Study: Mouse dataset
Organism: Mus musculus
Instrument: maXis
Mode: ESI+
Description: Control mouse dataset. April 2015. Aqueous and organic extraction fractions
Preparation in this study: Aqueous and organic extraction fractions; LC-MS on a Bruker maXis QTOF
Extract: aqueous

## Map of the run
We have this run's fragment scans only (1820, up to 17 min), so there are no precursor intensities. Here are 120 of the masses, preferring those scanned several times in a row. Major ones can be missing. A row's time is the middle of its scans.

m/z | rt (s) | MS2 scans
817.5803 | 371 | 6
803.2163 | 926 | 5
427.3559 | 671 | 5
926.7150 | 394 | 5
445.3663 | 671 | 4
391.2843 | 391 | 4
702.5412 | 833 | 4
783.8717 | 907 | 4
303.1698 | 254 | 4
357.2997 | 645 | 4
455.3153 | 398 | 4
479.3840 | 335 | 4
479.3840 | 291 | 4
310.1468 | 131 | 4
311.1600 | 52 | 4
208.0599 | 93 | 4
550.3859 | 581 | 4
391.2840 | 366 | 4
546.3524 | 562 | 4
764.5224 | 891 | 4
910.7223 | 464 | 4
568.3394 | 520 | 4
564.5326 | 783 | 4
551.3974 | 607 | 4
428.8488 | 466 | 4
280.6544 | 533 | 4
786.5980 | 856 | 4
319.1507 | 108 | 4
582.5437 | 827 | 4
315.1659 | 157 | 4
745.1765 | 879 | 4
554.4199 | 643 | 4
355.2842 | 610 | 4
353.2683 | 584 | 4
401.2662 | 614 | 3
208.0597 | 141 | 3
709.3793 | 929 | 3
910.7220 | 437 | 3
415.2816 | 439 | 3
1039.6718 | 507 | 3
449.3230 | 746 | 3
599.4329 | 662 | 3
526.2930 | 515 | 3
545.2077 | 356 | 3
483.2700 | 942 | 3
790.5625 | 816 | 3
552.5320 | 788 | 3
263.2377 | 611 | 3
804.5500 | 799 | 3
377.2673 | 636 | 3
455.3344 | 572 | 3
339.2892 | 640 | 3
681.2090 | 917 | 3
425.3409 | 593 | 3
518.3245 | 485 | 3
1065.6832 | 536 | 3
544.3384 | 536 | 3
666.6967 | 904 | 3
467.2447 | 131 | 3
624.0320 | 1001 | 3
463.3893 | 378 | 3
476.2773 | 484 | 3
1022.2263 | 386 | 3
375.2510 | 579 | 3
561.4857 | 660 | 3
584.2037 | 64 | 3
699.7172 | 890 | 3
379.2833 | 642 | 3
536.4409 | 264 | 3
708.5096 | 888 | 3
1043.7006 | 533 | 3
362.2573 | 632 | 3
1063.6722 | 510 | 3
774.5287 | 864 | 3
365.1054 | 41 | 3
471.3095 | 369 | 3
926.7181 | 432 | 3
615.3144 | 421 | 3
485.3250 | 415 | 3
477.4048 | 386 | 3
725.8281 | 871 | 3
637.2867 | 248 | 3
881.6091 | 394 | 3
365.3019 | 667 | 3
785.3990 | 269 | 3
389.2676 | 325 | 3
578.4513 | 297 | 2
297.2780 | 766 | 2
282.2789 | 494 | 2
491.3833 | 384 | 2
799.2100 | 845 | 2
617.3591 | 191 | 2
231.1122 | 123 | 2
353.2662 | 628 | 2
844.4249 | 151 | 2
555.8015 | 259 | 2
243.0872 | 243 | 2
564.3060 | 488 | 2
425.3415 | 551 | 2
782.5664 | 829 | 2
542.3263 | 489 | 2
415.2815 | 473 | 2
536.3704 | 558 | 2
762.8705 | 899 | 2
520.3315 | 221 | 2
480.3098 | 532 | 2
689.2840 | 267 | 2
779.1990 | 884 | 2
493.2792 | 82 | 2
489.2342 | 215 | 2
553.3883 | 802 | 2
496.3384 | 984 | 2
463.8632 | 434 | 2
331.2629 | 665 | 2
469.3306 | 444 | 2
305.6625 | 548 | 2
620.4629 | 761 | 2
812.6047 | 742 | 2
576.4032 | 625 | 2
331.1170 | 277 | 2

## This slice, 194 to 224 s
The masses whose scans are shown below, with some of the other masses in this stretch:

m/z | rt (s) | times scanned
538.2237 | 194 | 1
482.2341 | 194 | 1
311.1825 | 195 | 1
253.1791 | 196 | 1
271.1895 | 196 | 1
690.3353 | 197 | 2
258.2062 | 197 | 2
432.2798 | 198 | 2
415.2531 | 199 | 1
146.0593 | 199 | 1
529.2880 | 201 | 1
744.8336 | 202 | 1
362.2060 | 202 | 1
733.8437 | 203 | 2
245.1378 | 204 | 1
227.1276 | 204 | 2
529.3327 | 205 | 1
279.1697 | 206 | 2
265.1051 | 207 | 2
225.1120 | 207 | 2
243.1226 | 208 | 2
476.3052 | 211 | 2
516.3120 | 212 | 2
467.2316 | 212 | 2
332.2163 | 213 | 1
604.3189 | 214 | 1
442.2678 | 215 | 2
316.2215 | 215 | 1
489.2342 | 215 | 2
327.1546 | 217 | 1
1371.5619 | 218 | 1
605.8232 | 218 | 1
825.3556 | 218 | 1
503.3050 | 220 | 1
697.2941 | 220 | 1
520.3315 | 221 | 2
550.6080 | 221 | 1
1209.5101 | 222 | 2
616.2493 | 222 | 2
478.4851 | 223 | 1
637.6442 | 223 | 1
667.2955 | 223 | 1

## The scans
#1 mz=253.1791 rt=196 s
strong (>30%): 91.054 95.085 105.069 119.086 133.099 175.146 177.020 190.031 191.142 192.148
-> Ion formula C15H25O3+; adduct and structure open. Much of the strong signal is not assigned to this ion.

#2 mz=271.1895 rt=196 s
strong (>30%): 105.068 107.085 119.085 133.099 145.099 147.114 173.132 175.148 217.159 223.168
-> Best ion formula, uncertain: C15H27O4+. (p = 0.90).
Annotated peaks: 107.085 C8H11+ | 119.085 C9H11+ | 173.132 C13H17+ | 175.148 C13H19+ | 217.159 C15H21O+ loss of 3 H2O | 223.168 C14H23O2+ loss of CH4O2

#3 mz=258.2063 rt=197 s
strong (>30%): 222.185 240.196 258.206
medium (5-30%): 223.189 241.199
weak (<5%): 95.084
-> C14H28NO3+; most likely C14H27NO3 as [M+H]+. No structure assigned. (p = 0.92).
Possible structures for C14H27NO3 [M+H]+ (probability): CC1NC(CCCCCCCC(=O)O)CCC1O 0.21 | other 0.79
Annotated peaks: 222.185 C14H24NO+ loss of 2 H2O | 240.196 C14H26NO2+ loss of H2O | 258.206 C14H28NO3+ (precursor)

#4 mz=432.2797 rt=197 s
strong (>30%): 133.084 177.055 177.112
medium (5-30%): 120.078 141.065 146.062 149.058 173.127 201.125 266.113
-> Fragments with one fitting formula: 141.065 C6H9N2O2+. No confident formula. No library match.

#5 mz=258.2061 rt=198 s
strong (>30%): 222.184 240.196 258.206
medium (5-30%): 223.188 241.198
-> C14H28NO3+; most likely C14H27NO3 as [M+H]+. No structure assigned. (p = 0.90).
Possible structures for C14H27NO3 [M+H]+ (probability): CC1NC(CCCCCCCC(=O)O)CCC1O 0.20 | other 0.80
Annotated peaks: 222.184 C14H24NO+ loss of 2 H2O | 240.196 C14H26NO2+ loss of H2O | 258.206 C14H28NO3+ (precursor)

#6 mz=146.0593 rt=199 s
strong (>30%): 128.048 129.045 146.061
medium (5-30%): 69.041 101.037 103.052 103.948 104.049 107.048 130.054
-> Mass differences fit H2O to 128.048, HNCO to 103.052, CH3NO to 101.037. Fragments with one fitting formula: 104.049 C7H6N+. No confident formula. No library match.

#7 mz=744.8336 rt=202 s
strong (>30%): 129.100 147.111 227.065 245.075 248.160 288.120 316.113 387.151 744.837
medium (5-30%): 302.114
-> No confident formula. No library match.

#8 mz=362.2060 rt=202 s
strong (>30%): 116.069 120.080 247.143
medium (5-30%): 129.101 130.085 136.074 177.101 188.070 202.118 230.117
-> Fragments with one fitting formula: 120.080 C8H10N+. No confident formula. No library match.

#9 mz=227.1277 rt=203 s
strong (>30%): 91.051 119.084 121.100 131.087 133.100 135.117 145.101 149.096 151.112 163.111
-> Ion formula C12H19O4+; adduct and structure open.

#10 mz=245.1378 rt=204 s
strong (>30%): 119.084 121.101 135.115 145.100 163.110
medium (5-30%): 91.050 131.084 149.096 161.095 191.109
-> C12H21O5+; most likely C12H20O5 as [M+H]+. No structure assigned. (p = 0.84).
Annotated peaks: 121.101 C9H13+ | 131.084 C10H11+ | 145.100 C11H13+ | 149.096 C10H13O+ | 161.095 C11H13O+ | 163.110 C11H15O+

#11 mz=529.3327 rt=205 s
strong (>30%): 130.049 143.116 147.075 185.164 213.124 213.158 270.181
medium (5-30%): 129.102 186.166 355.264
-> Fragments with one fitting formula: 147.075 C5H11N2O3+, 130.049 C5H8NO3+, 129.102 C6H13N2O+. No confident formula. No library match.

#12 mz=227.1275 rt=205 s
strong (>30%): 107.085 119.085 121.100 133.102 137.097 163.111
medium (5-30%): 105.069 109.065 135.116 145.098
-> Ion formula C12H19O4+; adduct and structure open. (p = 0.97).
Annotated peaks: 105.069 C8H9+ | 107.085 C8H11+ | 109.065 C7H9O+ | 119.085 C9H11+ | 121.100 C9H13+ | 133.102 C10H13+ loss of C2H6O4 | 135.116 C10H15+ loss of C2H4O4 | 163.111 C11H15O+ loss of CH2O2 + H2O

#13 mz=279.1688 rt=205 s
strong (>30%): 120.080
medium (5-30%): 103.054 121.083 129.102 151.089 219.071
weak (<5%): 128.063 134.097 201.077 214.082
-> C15H23N2O3+; most likely C15H22N2O3 as [M+H]+. No structure assigned. (p = 0.80).
Annotated peaks: 103.054 C8H7+ | 120.080 C8H10N+ | 129.102 C6H13N2O+

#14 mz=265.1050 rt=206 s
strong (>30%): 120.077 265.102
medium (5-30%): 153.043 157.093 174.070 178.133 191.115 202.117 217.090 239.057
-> Ion formula C12H18NaO5+; adduct and structure open. Another ion of the same compound would help confirm this. Much of the strong signal is not assigned to this ion.

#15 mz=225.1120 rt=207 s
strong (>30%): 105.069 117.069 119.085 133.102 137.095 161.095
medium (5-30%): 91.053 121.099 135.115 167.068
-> Ion formula C12H17O4+; adduct and structure open. (p = 1.00).
Annotated peaks: 91.053 C7H7+ | 105.069 C8H9+ | 117.069 C9H9+ | 119.085 C9H11+ | 135.115 C10H15+ loss of C2H2O4 | 137.095 C9H13O+ loss of C3H4O3 | 161.095 C11H13O+ loss of CH2O2 + H2O

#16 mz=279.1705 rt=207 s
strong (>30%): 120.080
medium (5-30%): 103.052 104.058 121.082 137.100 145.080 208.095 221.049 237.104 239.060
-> C15H23N2O3+; most likely C15H22N2O3 as [M+H]+. No structure assigned. (p = 0.82).
Possible structures for C15H22N2O3 [M+H]+ (probability): H-Phe-Leu-OH, CC(C)CC(NC(=O)C(N)Cc1ccccc1)C(=O)O 0.07 | Phenylalanylisoleucine, CCC(C)C(NC(=O)C(N)Cc1ccccc1)C(=O)O 0.03 | other 0.90
Annotated peaks: 120.080 C8H10N+ | 208.095 C11H14NO3+ loss of C4H9N

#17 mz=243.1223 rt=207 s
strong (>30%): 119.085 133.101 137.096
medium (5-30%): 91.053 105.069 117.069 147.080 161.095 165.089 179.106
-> C12H19O5+; most likely C12H18O5 as [M+H]+. No structure assigned. (p = 0.85).
Annotated peaks: 91.053 C7H7+ | 105.069 C8H9+ | 117.069 C9H9+ | 119.085 C9H11+ | 133.101 C10H13+ | 137.096 C9H13O+ | 147.080 C10H11O+ | 161.095 C11H13O+ | 165.089 C10H13O2+ loss of C2H6O3 | 179.106 C11H15O2+ loss of CH2O2 + H2O

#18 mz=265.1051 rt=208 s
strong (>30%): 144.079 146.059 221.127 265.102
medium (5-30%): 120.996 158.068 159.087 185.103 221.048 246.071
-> Elutes with scan 17, and together they fit one molecule, C12H18O5, as [M+H]+ there and [M+Na]+ here. So this ion is probably C12H18NaO5+.

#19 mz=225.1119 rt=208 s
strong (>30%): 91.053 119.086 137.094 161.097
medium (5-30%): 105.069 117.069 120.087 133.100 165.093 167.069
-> Elutes with scan 17, and together they fit one molecule, C12H18O5, as [M+H]+ there and [M+H-H2O]+ here. That would make the ion C12H17O4+.
Annotated peaks: 91.053 C7H7+ | 105.069 C8H9+ | 117.069 C9H9+ | 119.086 C9H11+ | 133.100 C10H13+ loss of C2H4O4 | 167.069 C9H11O3+ loss of C3H6O

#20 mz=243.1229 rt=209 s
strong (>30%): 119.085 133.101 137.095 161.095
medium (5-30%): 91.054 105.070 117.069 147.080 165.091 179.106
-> Ion formula C12H19O5+; adduct and structure open. (p = 1.00).
Annotated peaks: 91.054 C7H7+ | 105.070 C8H9+ | 117.069 C9H9+ | 119.085 C9H11+ | 133.101 C10H13+ | 137.095 C9H13O+ | 147.080 C10H11O+ | 161.095 C11H13O+ | 165.091 C10H13O2+ loss of C2H6O3 | 179.106 C11H15O2+ loss of CH2O2 + H2O

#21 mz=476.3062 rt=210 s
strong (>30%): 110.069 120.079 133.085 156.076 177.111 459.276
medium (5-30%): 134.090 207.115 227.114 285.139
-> No confident formula. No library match.

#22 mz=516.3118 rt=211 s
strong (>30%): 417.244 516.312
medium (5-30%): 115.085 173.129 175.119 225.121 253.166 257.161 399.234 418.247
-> C22H42N7O7+; most likely C22H41N7O7 as [M+H]+. No structure assigned. (p = 0.86).
Annotated peaks: 175.119 C6H15N4O2+ | 253.166 C12H21N4O2+ | 417.244 C17H33N6O6+ loss of C5H9NO | 516.312 C22H42N7O7+ (precursor)

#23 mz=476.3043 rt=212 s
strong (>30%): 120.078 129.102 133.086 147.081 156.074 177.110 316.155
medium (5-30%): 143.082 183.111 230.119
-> Fragments with one fitting formula: 129.102 C6H13N2O+. No confident formula. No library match.

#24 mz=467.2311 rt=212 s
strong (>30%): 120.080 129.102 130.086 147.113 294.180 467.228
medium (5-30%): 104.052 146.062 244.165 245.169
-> Best ion formula, uncertain: C22H35N4O5S+. (p = 0.52).
Possible structures for C22H34N4O5S [M+H]+ (probability): CSCCC(NC(C)=O)C(=O)NC(Cc1ccccc1)C(=O)NC(CCCCN)C(=O)O (in silico) 0.10 | other 0.90
Annotated peaks: 104.052 C4H10NS+ | 120.080 C8H10N+ | 129.102 C6H13N2O+ | 130.086 C6H12NO2+ | 147.113 C6H15N2O2+ | 244.165 C11H22N3O3+ | 294.180 C15H24N3O3+ | 467.228 C22H35N4O5S+ (precursor)

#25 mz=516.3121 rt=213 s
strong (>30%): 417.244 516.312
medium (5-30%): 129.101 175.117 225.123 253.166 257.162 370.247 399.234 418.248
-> C22H42N7O7+; most likely C22H41N7O7 as [M+H]+. No structure assigned. (p = 0.84).
Annotated peaks: 129.101 C6H13N2O+ | 225.123 C11H17N2O3+ | 253.166 C12H21N4O2+ | 370.247 C20H30N6O+• | 399.234 C17H31N6O5+ | 417.244 C17H33N6O6+ loss of C5H9NO | 516.312 C22H42N7O7+ (precursor)

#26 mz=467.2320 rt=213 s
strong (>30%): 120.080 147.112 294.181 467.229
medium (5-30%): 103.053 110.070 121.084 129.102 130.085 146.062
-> Fragments with one fitting formula: 147.112 C6H15N2O2+, 129.102 C6H13N2O+, 120.080 C8H10N+, 110.070 C5H8N3+, 103.053 C8H7+. No confident formula. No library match.

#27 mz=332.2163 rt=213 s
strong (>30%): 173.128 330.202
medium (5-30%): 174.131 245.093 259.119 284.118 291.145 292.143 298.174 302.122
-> Ion formula C15H30N3O5+; adduct and structure open. A better scan would help confirm this.

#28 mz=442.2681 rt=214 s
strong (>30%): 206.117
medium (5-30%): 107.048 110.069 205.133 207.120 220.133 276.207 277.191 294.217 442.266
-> C25H36N3O4+; most likely C25H35N3O4 as [M+H]+. No structure assigned. (p = 0.83). Likely class: Phenols.
Possible structures for C25H35N3O4 [M+H]+ (probability): NCCCCN(CCCNC(=O)CCc1ccc(O)cc1)C(=O)CCc1ccc(O)cc1 (in silico) 0.11 | O=C(CCc1ccc(O)cc1)NCCCCNCCCNC(=O)CCc1ccc(O)cc1 (in silico) 0.05 | other 0.84
Annotated peaks: 107.048 C7H7O+ | 205.133 C12H17N2O+ | 206.117 C12H16NO2+ | 220.133 C13H18NO2+ | 277.191 C16H25N2O2+ | 294.217 C16H28N3O2+ | 442.266 C25H36N3O4+ (precursor)

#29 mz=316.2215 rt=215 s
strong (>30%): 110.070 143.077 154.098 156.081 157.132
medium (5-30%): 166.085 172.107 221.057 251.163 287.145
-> Fragments with one fitting formula: 110.070 C5H8N3+. No confident formula. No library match.

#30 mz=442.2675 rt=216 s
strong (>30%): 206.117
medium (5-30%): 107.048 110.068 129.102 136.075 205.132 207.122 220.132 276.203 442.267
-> C25H36N3O4+; most likely C25H35N3O4 as [M+H]+. No structure assigned. (p = 0.80). Likely class: Phenols. A better scan would help confirm this.
Possible structures for C25H35N3O4 [M+H]+ (probability): NCCCCN(CCCNC(=O)CCc1ccc(O)cc1)C(=O)CCc1ccc(O)cc1 (in silico) 0.09 | O=C(CCc1ccc(O)cc1)NCCCCNCCCNC(=O)CCc1ccc(O)cc1 (in silico) 0.04 | other 0.87
Annotated peaks: 107.048 C7H7O+ | 129.102 C6H13N2O+ | 136.075 C8H10NO+ | 205.132 C12H17N2O+ | 206.117 C12H16NO2+ | 220.132 C13H18NO2+ | 442.267 C25H36N3O4+ (precursor)

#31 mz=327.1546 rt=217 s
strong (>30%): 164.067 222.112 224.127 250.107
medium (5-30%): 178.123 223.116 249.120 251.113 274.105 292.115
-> Best ion formula, uncertain: C15H23N2O6+. (p = 0.54).
Annotated peaks: 178.123 C11H16NO+ | 222.112 C12H16NO3+ | 224.127 C12H18NO3+ | 250.107 C13H16NO4+ loss of C2H7NO2 | 274.105 C15H16NO4+ loss of 2 H2O + NH3 | 292.115 C15H18NO5+ loss of H2O + NH3

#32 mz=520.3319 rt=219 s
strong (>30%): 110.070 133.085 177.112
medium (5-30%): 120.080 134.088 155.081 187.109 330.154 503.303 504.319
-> Mass differences fit NH3 to 503.303. Fragments with one fitting formula: 120.080 C8H10N+, 110.070 C5H8N3+. No confident formula. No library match.

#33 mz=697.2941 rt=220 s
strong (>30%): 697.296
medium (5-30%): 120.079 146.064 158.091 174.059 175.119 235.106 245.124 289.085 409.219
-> Fragments with one fitting formula: 120.079 C8H10N+. No confident formula. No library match.

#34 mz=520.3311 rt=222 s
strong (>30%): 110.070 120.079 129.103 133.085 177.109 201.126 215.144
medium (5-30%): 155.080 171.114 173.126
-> Fragments with one fitting formula: 129.103 C6H13N2O+. No confident formula. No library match.

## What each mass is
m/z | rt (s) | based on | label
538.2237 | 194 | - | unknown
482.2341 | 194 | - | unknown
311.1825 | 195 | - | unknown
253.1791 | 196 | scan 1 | probably C15H25O3+ (the spectrum may be mixed)
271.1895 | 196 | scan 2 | tentatively C15H27O4+
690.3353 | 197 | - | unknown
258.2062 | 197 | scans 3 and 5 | probably C14H27NO3 [M+H]+
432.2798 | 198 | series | probably an ethoxylated polymer, one of a series 44.026 Da apart in neutral mass
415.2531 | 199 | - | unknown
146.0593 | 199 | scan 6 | unknown
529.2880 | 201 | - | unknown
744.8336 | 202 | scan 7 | unknown
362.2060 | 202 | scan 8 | unknown
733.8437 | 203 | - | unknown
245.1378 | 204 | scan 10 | probably C12H20O5 [M+H]+
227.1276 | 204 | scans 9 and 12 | probably C12H19O4+
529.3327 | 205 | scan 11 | unknown
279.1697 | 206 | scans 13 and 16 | probably C15H22N2O3 [M+H]+
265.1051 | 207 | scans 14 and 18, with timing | probably [M+Na]+ of the molecule that gives 243.1226 (C12H18O5)
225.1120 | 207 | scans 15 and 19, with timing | probably [M+H-H2O]+ of the molecule that gives 243.1226 (C12H18O5)
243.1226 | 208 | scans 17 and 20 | probably C12H18O5 [M+H]+
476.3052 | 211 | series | probably an ethoxylated polymer, one of a series 44.026 Da apart in neutral mass
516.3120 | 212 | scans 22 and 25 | probably C22H41N7O7 [M+H]+
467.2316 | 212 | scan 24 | tentatively C22H35N4O5S+
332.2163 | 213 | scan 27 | probably C15H30N3O5+
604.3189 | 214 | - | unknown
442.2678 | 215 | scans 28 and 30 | probably C25H35N3O4 [M+H]+
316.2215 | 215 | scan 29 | unknown
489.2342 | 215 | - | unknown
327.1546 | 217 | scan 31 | tentatively C15H23N2O6+
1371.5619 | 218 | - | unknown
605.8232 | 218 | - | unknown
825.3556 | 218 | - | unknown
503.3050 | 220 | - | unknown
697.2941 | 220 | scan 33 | unknown
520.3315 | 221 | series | probably an ethoxylated polymer, one of a series 44.026 Da apart in neutral mass
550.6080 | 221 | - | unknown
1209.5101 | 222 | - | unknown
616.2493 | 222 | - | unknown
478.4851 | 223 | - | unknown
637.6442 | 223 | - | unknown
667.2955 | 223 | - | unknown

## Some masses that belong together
- At 208 s, 3 masses probably come from one molecule, C12H18O5: 243.1226 [M+H]+, 265.1051 [M+Na]+ and 225.1120 [M+H-H2O]+.